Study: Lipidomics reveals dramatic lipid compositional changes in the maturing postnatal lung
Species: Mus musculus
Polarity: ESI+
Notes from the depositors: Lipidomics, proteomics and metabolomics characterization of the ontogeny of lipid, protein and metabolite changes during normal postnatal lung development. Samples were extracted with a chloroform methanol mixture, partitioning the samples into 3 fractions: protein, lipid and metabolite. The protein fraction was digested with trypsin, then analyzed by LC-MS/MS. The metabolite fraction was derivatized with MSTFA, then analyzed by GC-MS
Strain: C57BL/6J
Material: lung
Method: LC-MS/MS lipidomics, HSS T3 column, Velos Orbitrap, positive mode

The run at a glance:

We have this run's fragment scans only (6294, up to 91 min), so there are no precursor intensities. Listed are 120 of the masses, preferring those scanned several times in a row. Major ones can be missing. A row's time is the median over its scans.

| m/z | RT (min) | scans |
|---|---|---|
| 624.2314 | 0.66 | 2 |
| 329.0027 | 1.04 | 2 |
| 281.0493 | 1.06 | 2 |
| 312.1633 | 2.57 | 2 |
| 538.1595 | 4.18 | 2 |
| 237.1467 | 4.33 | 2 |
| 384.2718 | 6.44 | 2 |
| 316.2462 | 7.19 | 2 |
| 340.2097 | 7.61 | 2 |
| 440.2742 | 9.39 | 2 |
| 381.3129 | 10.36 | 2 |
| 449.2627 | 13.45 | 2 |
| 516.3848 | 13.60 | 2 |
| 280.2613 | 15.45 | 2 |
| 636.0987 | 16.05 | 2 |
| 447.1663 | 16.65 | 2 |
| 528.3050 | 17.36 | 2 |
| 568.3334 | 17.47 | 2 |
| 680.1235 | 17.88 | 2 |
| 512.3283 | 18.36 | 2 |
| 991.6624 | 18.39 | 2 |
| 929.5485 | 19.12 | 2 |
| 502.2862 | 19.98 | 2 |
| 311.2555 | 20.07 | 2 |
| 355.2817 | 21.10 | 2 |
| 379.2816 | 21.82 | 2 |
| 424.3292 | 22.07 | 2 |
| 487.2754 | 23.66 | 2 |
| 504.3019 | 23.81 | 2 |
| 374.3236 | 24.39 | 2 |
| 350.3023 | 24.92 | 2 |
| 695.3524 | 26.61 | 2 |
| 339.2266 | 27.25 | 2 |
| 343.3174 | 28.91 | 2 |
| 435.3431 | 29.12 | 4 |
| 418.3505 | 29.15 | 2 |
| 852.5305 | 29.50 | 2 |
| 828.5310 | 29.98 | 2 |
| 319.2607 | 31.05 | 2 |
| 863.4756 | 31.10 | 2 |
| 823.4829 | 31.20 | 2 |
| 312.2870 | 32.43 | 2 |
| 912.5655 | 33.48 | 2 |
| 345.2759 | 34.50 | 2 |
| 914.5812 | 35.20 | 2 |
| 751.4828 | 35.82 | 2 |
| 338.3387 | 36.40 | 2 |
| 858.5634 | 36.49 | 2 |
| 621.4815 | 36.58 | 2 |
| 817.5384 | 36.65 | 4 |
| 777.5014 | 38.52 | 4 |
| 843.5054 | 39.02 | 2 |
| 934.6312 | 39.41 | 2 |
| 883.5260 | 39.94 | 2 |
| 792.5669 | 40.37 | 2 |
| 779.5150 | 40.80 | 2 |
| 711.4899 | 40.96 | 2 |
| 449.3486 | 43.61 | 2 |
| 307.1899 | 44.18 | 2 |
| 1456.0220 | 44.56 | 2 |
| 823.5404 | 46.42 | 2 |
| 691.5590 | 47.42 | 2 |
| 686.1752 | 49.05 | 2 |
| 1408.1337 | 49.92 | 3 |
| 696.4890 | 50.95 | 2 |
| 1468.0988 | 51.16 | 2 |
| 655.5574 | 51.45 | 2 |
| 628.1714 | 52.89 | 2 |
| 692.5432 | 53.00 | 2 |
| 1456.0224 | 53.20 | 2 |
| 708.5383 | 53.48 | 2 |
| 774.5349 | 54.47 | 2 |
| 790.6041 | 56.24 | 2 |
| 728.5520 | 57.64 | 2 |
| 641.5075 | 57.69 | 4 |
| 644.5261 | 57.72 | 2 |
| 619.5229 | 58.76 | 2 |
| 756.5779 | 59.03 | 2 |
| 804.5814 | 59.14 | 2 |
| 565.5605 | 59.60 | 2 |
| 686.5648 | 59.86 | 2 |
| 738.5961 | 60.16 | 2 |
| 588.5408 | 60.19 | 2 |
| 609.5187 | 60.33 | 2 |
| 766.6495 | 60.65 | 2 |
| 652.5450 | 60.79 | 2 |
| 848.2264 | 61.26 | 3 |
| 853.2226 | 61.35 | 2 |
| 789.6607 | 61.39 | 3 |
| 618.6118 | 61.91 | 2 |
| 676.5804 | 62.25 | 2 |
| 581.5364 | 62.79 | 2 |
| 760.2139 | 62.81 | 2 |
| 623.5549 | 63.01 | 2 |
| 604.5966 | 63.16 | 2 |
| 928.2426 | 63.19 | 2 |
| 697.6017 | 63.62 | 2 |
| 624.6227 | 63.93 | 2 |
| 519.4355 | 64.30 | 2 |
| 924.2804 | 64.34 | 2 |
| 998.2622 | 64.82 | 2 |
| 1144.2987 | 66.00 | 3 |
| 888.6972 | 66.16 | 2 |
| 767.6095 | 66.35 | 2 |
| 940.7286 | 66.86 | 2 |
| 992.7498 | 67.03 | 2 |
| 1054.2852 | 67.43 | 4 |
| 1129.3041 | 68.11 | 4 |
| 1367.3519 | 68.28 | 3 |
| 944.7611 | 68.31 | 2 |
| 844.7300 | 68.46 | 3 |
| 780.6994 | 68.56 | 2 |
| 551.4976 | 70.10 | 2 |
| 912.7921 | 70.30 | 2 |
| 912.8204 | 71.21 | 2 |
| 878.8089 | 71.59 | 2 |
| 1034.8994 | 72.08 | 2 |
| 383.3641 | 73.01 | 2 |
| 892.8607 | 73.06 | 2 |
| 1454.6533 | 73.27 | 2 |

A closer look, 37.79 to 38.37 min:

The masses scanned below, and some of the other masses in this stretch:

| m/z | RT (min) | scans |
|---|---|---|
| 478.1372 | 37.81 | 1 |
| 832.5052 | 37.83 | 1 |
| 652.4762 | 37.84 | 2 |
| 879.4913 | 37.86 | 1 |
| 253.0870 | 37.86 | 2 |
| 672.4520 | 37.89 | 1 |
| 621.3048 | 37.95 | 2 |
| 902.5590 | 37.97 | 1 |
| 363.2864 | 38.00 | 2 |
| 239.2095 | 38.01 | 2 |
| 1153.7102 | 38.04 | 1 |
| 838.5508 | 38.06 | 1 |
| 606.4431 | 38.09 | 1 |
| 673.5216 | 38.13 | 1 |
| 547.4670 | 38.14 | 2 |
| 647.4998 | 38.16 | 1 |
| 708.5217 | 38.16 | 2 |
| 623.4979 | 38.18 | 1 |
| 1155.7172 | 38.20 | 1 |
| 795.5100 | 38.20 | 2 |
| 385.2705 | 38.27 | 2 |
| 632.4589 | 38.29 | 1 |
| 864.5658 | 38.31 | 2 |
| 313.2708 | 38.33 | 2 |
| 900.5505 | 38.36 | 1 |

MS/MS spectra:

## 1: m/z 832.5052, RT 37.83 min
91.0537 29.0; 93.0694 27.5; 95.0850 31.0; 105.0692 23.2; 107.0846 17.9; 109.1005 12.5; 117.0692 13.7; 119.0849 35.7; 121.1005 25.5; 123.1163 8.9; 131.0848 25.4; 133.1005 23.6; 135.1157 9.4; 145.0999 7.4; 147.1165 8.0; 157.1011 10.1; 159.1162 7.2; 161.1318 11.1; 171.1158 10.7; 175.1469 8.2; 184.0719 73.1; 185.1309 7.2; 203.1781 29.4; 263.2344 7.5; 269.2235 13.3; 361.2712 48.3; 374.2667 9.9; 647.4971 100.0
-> phosphatidylserine; PS 40:8; C46H74NO10P; [M+H]+.
Assigned peaks: 91.0537 = C7H7+; 93.0694 = C7H9+; 95.0850 = C7H11+; 105.0692 = C8H9+; 107.0846 = C8H11+; 109.1005 = C8H13+; 117.0692 = C9H9+; 119.0849 = C9H11+; 121.1005 = C9H13+; 123.1163 = C9H15+; 131.0848 = C10H11+; 133.1005 = C10H13+; 135.1157 = C10H15+; 145.0999 = C11H13+; 147.1165 = C11H15+; 157.1011 = C12H13+; 159.1162 = C12H15+; 161.1318 = C12H17+; 171.1158 = C13H15+; 175.1469 = C13H19+; 185.1309 = C14H17+; 203.1781 = C15H23+; 263.2344 = C18H31O+; 269.2235 = C20H29+; 361.2712 = C23H37O3+; 374.2667 = C23H36NO3+

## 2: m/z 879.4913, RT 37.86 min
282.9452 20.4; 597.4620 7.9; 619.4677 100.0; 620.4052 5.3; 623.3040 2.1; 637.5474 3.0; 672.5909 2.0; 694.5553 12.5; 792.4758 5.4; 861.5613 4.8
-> Likely the lipid PI 36:5 (C45H77O13P, [M+Na]+). This scan alone may not settle the call.
Assigned peaks: 282.9452 = C4H5NaO11P+

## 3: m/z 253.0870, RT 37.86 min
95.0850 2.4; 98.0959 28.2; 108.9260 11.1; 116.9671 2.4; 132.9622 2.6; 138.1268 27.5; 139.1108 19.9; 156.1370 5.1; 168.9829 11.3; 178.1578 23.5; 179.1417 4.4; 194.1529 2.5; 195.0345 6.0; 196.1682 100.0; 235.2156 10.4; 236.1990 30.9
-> Low-mass fragments fit 139.1108 C9H15O+.

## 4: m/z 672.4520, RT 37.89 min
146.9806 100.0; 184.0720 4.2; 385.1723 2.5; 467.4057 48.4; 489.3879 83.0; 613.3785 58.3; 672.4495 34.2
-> Likely formula C34H68NO8P ([M+Na]+, ion C34H68NNaO8P+). Class: Glycerophospholipids.
Assigned peaks: 146.9806 = C2H5NaO4P+; 489.3879 = C29H54NaO4+; 613.3785 = C31H59NaO8P+ (loss of C3H9N); 672.4495 = precursor

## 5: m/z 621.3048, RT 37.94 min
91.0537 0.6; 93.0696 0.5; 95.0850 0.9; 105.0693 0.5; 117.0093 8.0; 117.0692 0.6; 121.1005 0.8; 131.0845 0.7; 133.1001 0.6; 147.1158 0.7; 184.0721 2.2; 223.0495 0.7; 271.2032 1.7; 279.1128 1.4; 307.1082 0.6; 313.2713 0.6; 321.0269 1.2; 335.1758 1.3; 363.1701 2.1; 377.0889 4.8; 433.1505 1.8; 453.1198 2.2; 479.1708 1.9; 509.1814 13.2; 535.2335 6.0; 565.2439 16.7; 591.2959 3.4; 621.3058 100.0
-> Losses from the precursor: CH2O to 591.2959, C4H8 to 565.2439. Low-mass fragments fit 95.0850 C7H11+. Ranked ion formulas (unconfirmed): C33H51O7P2+ 0.20.

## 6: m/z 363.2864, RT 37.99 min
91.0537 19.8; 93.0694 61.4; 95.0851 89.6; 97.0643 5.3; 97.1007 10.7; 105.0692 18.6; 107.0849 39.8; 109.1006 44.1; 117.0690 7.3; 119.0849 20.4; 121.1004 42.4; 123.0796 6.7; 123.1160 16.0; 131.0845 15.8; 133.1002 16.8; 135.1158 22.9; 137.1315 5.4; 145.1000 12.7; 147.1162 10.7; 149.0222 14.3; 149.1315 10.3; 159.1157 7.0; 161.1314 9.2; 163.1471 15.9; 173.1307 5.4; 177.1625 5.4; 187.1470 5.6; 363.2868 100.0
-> Lipid MG 20:3 (C23H40O4, [M+H-H2O]+); chains and positions are not fixed.
Assigned peaks: 91.0537 = C7H7+; 93.0694 = C7H9+; 95.0851 = C7H11+; 97.0643 = C6H9O+; 97.1007 = C7H13+; 105.0692 = C8H9+; 107.0849 = C8H11+; 109.1006 = C8H13+; 117.0690 = C9H9+; 119.0849 = C9H11+; 121.1004 = C9H13+; 123.0796 = C8H11O+; 123.1160 = C9H15+; 131.0845 = C10H11+; 133.1002 = C10H13+; 135.1158 = C10H15+; 137.1315 = C10H17+; 145.1000 = C11H13+; 147.1162 = C11H15+; 149.1315 = C11H17+; 159.1157 = C12H15+; 161.1314 = C12H17+; 163.1471 = C12H19+; 173.1307 = C13H17+; 177.1625 = C13H21+; 187.1470 = C14H19+; 363.2868 = precursor

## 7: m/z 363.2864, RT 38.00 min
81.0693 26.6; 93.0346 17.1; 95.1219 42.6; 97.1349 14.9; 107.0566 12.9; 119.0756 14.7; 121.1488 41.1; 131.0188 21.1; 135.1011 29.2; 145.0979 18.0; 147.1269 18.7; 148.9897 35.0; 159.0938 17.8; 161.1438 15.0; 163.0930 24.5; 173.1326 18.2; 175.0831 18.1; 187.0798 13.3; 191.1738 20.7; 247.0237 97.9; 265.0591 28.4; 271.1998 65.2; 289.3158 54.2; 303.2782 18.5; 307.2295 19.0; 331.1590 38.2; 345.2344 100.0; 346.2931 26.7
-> The ion is C23H39O3+. This scan alone may not settle the call. Much of the strong signal is not assigned to this ion.

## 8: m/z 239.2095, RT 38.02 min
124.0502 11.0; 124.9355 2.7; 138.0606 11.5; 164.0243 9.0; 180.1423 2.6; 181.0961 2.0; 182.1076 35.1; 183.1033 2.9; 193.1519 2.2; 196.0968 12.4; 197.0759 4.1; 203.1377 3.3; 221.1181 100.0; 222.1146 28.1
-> The ion is C14H27N2O+. This scan alone may not settle the call. Much of the strong signal is not assigned to this ion.

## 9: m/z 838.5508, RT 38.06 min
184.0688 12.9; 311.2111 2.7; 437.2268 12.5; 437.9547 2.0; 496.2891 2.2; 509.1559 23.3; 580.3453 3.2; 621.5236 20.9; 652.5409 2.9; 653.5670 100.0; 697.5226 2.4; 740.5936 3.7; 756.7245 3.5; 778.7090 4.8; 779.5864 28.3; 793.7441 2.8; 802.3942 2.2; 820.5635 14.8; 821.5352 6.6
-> Best ion formula, uncertain: C46H81NO10P+. Class: Glycerophospholipids.
Assigned peaks: 437.2268 = C20H38O8P+; 653.5670 = C40H77O6+

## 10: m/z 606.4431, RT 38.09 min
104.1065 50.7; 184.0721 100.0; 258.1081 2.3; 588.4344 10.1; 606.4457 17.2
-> LPC 24:1, C32H64NO7P, [M+H]+; lysophosphatidylcholine by its class-specific fragments. The chain is known only by its carbons and double bonds.
Assigned peaks: 104.1065 = C5H14NO+; 184.0721 = C5H15NO4P+; 588.4344 = C32H63NO6P+ (loss of H2O); 606.4457 = precursor

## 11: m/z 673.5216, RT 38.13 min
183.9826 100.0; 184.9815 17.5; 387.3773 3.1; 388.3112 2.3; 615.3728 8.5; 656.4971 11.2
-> Reads as inorganic or metal-containing ion.

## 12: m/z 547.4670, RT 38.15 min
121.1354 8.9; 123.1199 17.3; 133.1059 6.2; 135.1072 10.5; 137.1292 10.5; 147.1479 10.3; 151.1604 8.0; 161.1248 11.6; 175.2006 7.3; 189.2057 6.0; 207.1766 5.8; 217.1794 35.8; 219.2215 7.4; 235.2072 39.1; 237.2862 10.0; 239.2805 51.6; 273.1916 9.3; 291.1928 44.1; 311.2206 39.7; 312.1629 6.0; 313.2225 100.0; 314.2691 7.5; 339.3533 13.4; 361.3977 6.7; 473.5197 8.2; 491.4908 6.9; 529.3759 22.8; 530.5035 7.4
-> Best ion formula, uncertain: C35H63O4+.

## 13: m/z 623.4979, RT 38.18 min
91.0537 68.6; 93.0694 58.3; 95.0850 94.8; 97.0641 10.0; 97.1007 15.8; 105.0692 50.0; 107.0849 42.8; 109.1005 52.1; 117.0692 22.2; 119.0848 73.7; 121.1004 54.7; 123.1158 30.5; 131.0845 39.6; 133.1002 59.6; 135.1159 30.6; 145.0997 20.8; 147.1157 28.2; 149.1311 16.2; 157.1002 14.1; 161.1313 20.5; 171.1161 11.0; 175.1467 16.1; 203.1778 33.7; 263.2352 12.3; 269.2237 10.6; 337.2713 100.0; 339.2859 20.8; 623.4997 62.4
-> Likely formula C41H68O5 ([M+H-H2O]+, ion C41H67O4+). Class: Glycerolipids.
Assigned peaks: 91.0537 = C7H7+; 93.0694 = C7H9+; 95.0850 = C7H11+; 97.0641 = C6H9O+; 97.1007 = C7H13+; 105.0692 = C8H9+; 107.0849 = C8H11+; 109.1005 = C8H13+; 117.0692 = C9H9+; 119.0848 = C9H11+; 121.1004 = C9H13+; 123.1158 = C9H15+; 131.0845 = C10H11+; 133.1002 = C10H13+; 135.1159 = C10H15+; 145.0997 = C11H13+; 147.1157 = C11H15+; 149.1311 = C11H17+; 157.1002 = C12H13+; 161.1313 = C12H17+; 171.1161 = C13H15+; 175.1467 = C13H19+; 203.1778 = C15H23+; 263.2352 = C18H31O+; 269.2237 = C20H29+; 337.2713 = C21H37O3+; 339.2859 = C21H39O3+; 623.4997 = precursor

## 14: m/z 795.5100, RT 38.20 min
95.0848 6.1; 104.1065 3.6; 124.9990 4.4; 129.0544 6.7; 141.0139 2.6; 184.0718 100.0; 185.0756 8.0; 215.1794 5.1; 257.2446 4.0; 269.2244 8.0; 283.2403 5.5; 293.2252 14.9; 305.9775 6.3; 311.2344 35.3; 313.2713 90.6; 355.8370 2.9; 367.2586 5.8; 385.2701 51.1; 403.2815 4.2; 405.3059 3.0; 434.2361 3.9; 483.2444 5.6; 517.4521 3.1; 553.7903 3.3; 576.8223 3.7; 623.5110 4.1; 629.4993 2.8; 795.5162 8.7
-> Low-mass fragments fit 129.0544 C6H9O3+, 95.0848 C7H11+.

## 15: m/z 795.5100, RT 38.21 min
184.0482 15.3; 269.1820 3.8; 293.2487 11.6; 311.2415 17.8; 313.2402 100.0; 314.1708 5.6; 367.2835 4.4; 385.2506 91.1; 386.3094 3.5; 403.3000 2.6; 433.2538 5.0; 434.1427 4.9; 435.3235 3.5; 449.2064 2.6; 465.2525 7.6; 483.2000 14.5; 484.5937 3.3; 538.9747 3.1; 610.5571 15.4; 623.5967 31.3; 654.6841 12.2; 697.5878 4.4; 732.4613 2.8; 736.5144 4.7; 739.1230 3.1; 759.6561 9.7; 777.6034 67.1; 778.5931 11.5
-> The ion is C44H76O10P+. This scan alone may not settle the call.

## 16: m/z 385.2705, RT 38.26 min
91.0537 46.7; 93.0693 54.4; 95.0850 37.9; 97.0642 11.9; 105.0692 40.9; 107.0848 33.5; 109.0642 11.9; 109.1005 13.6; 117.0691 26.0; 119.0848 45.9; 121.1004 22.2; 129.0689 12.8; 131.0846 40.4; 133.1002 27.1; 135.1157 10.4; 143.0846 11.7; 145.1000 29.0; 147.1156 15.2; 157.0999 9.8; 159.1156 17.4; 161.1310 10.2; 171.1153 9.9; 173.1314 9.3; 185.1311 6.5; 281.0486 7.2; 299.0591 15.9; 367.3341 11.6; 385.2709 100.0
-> Low-mass fragments fit 173.1314 C13H17+, 171.1153 C13H15+, 161.1310 C12H17+, 159.1156 C12H15+, 157.0999 C12H13+, 147.1156 C11H15+, 145.1000 C11H13+, 143.0846 C11H11+, 135.1157 C10H15+, 133.1002 C10H13+, 131.0846 C10H11+, 129.0689 C10H9+, 121.1004 C9H13+, 119.0848 C9H11+, 117.0691 C9H9+, 109.1005 C8H13+, 109.0642 C7H9O+, 107.0848 C8H11+, 105.0692 C8H9+, 97.0642 C6H9O+, 95.0850 C7H11+, 93.0693 C7H9+, 91.0537 C7H7+. Commonly read as 91.0537 (benzyl or tropylium), though other structures fit. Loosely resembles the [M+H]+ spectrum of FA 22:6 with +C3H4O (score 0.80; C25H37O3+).

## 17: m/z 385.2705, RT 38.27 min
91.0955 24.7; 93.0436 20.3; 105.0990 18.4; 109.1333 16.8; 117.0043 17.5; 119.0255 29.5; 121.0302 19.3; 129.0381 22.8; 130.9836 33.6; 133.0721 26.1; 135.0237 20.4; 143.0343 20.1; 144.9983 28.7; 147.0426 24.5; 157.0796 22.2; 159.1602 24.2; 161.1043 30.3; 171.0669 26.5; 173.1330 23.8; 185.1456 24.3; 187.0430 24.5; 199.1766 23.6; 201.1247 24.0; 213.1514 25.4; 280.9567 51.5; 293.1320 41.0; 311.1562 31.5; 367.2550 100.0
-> The ion is C25H37O3+. This scan alone may not settle the call. Much of the strong signal is not assigned to this ion.

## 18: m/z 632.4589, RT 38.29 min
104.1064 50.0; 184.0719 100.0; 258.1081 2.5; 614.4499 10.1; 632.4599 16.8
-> Tentatively the lipid LPC 26:2 (C34H66NO7P, [M+H]+).
Assigned peaks: 104.1064 = C5H14NO+; 184.0719 = C5H15NO4P+; 614.4499 = C34H65NO6P+ (loss of H2O); 632.4599 = precursor

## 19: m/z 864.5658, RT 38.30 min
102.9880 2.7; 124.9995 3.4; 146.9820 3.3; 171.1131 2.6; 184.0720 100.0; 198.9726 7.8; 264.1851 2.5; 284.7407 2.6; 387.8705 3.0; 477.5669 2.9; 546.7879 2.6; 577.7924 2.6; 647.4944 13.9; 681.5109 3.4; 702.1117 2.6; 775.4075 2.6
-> Best ion formula, uncertain: C48H83NO10P+. Class: Glycerophospholipids.
Assigned peaks: 184.0720 = C5H15NO4P+; 647.4944 = C36H72O7P+

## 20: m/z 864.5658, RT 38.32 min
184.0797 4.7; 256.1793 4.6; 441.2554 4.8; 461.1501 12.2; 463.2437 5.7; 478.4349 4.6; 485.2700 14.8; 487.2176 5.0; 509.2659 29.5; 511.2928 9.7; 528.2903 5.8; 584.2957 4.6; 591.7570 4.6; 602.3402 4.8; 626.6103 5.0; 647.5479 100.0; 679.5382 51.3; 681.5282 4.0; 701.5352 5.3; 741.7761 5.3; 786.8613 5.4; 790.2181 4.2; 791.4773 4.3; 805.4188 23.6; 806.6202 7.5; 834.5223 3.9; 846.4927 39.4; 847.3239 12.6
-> Best ion formula, uncertain: C48H83NO10P+. This scan alone may not settle the call.
Assigned peaks: 184.0797 = C5H14NO6+; 441.2554 = C34H33+; 478.4349 = C27H61NO3P+; 584.2957 = C29H47NO9P+; 602.3402 = C30H53NO9P+; 647.5479 = C41H76O3P+; 679.5382 = C41H76O5P+; 791.4773 = C44H72O10P+ (loss of C4H11N)

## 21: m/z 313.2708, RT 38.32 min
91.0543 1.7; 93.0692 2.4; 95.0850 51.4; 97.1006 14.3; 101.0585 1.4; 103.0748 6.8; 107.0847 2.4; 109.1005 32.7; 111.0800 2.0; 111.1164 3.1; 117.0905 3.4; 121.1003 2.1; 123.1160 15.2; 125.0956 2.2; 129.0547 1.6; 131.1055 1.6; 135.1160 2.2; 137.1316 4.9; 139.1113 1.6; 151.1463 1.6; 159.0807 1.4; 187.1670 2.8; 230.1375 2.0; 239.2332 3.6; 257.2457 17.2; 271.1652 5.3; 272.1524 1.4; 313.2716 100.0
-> Likely the lipid MG 16:0 (C19H38O4, [M+H-H2O]+).
Assigned peaks: 93.0692 = C7H9+; 95.0850 = C7H11+; 97.1006 = C7H13+; 103.0748 = C5H11O2+; 107.0847 = C8H11+; 109.1005 = C8H13+; 111.1164 = C8H15+; 117.0905 = C6H13O2+; 123.1160 = C9H15+; 125.0956 = C8H13O+; 135.1160 = C10H15+; 137.1316 = C10H17+; 257.2457 = C16H33O2+ (loss of C3H4O); 313.2716 = precursor

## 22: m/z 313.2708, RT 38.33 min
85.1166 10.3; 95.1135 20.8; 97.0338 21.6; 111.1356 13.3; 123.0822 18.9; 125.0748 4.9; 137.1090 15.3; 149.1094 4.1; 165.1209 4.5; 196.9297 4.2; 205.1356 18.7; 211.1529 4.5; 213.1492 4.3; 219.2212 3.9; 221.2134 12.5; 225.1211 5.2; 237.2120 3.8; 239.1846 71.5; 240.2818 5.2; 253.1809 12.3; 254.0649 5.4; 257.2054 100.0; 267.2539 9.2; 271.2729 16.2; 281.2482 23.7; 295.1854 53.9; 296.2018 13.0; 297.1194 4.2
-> The ion is C19H37O3+. This scan alone may not settle the call. Much of the strong signal is not assigned to this ion.

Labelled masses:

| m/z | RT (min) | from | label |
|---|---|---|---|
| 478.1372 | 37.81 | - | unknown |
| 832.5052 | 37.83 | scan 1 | PS 40:8, C46H74NO10P [M+H]+ |
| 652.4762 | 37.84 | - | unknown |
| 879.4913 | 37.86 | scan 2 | likely PI 36:5, C45H77O13P [M+Na]+ |
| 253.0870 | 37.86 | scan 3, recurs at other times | unknown (perhaps background, or a peak's tail) |
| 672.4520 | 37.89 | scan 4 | probably C34H68NO8P [M+Na]+ |
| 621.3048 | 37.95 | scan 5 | unknown |
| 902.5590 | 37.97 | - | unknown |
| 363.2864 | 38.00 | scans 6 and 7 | MG 20:3, C23H40O4 [M+H-H2O]+ |
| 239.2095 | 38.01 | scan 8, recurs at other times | probably C14H27N2O+ (the spectrum may be mixed) (perhaps background, or a peak's tail) |
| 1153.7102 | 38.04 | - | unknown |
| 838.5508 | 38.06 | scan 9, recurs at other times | tentatively C46H81NO10P+ (perhaps background, or a peak's tail) |
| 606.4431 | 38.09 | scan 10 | LPC 24:1, C32H64NO7P [M+H]+ |
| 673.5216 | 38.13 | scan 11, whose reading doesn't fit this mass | unknown |
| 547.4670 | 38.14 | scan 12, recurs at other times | tentatively C35H63O4+ (perhaps background, or a peak's tail) |
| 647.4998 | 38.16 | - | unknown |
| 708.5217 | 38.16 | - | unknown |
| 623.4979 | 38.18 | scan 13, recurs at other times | probably C41H68O5 [M+H-H2O]+ (perhaps background, or a peak's tail) |
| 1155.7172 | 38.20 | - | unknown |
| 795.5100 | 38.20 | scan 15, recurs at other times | probably C44H76O10P+ (perhaps background, or a peak's tail) |
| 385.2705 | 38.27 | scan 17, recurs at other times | probably C25H37O3+ (the spectrum may be mixed) (perhaps background, or a peak's tail) |
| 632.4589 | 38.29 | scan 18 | tentatively LPC 26:2, C34H66NO7P [M+H]+ |
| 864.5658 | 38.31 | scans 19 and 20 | tentatively C48H83NO10P+ |
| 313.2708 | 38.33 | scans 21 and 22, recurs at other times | likely MG 16:0, C19H38O4 [M+H-H2O]+ (perhaps background, or a peak's tail) |
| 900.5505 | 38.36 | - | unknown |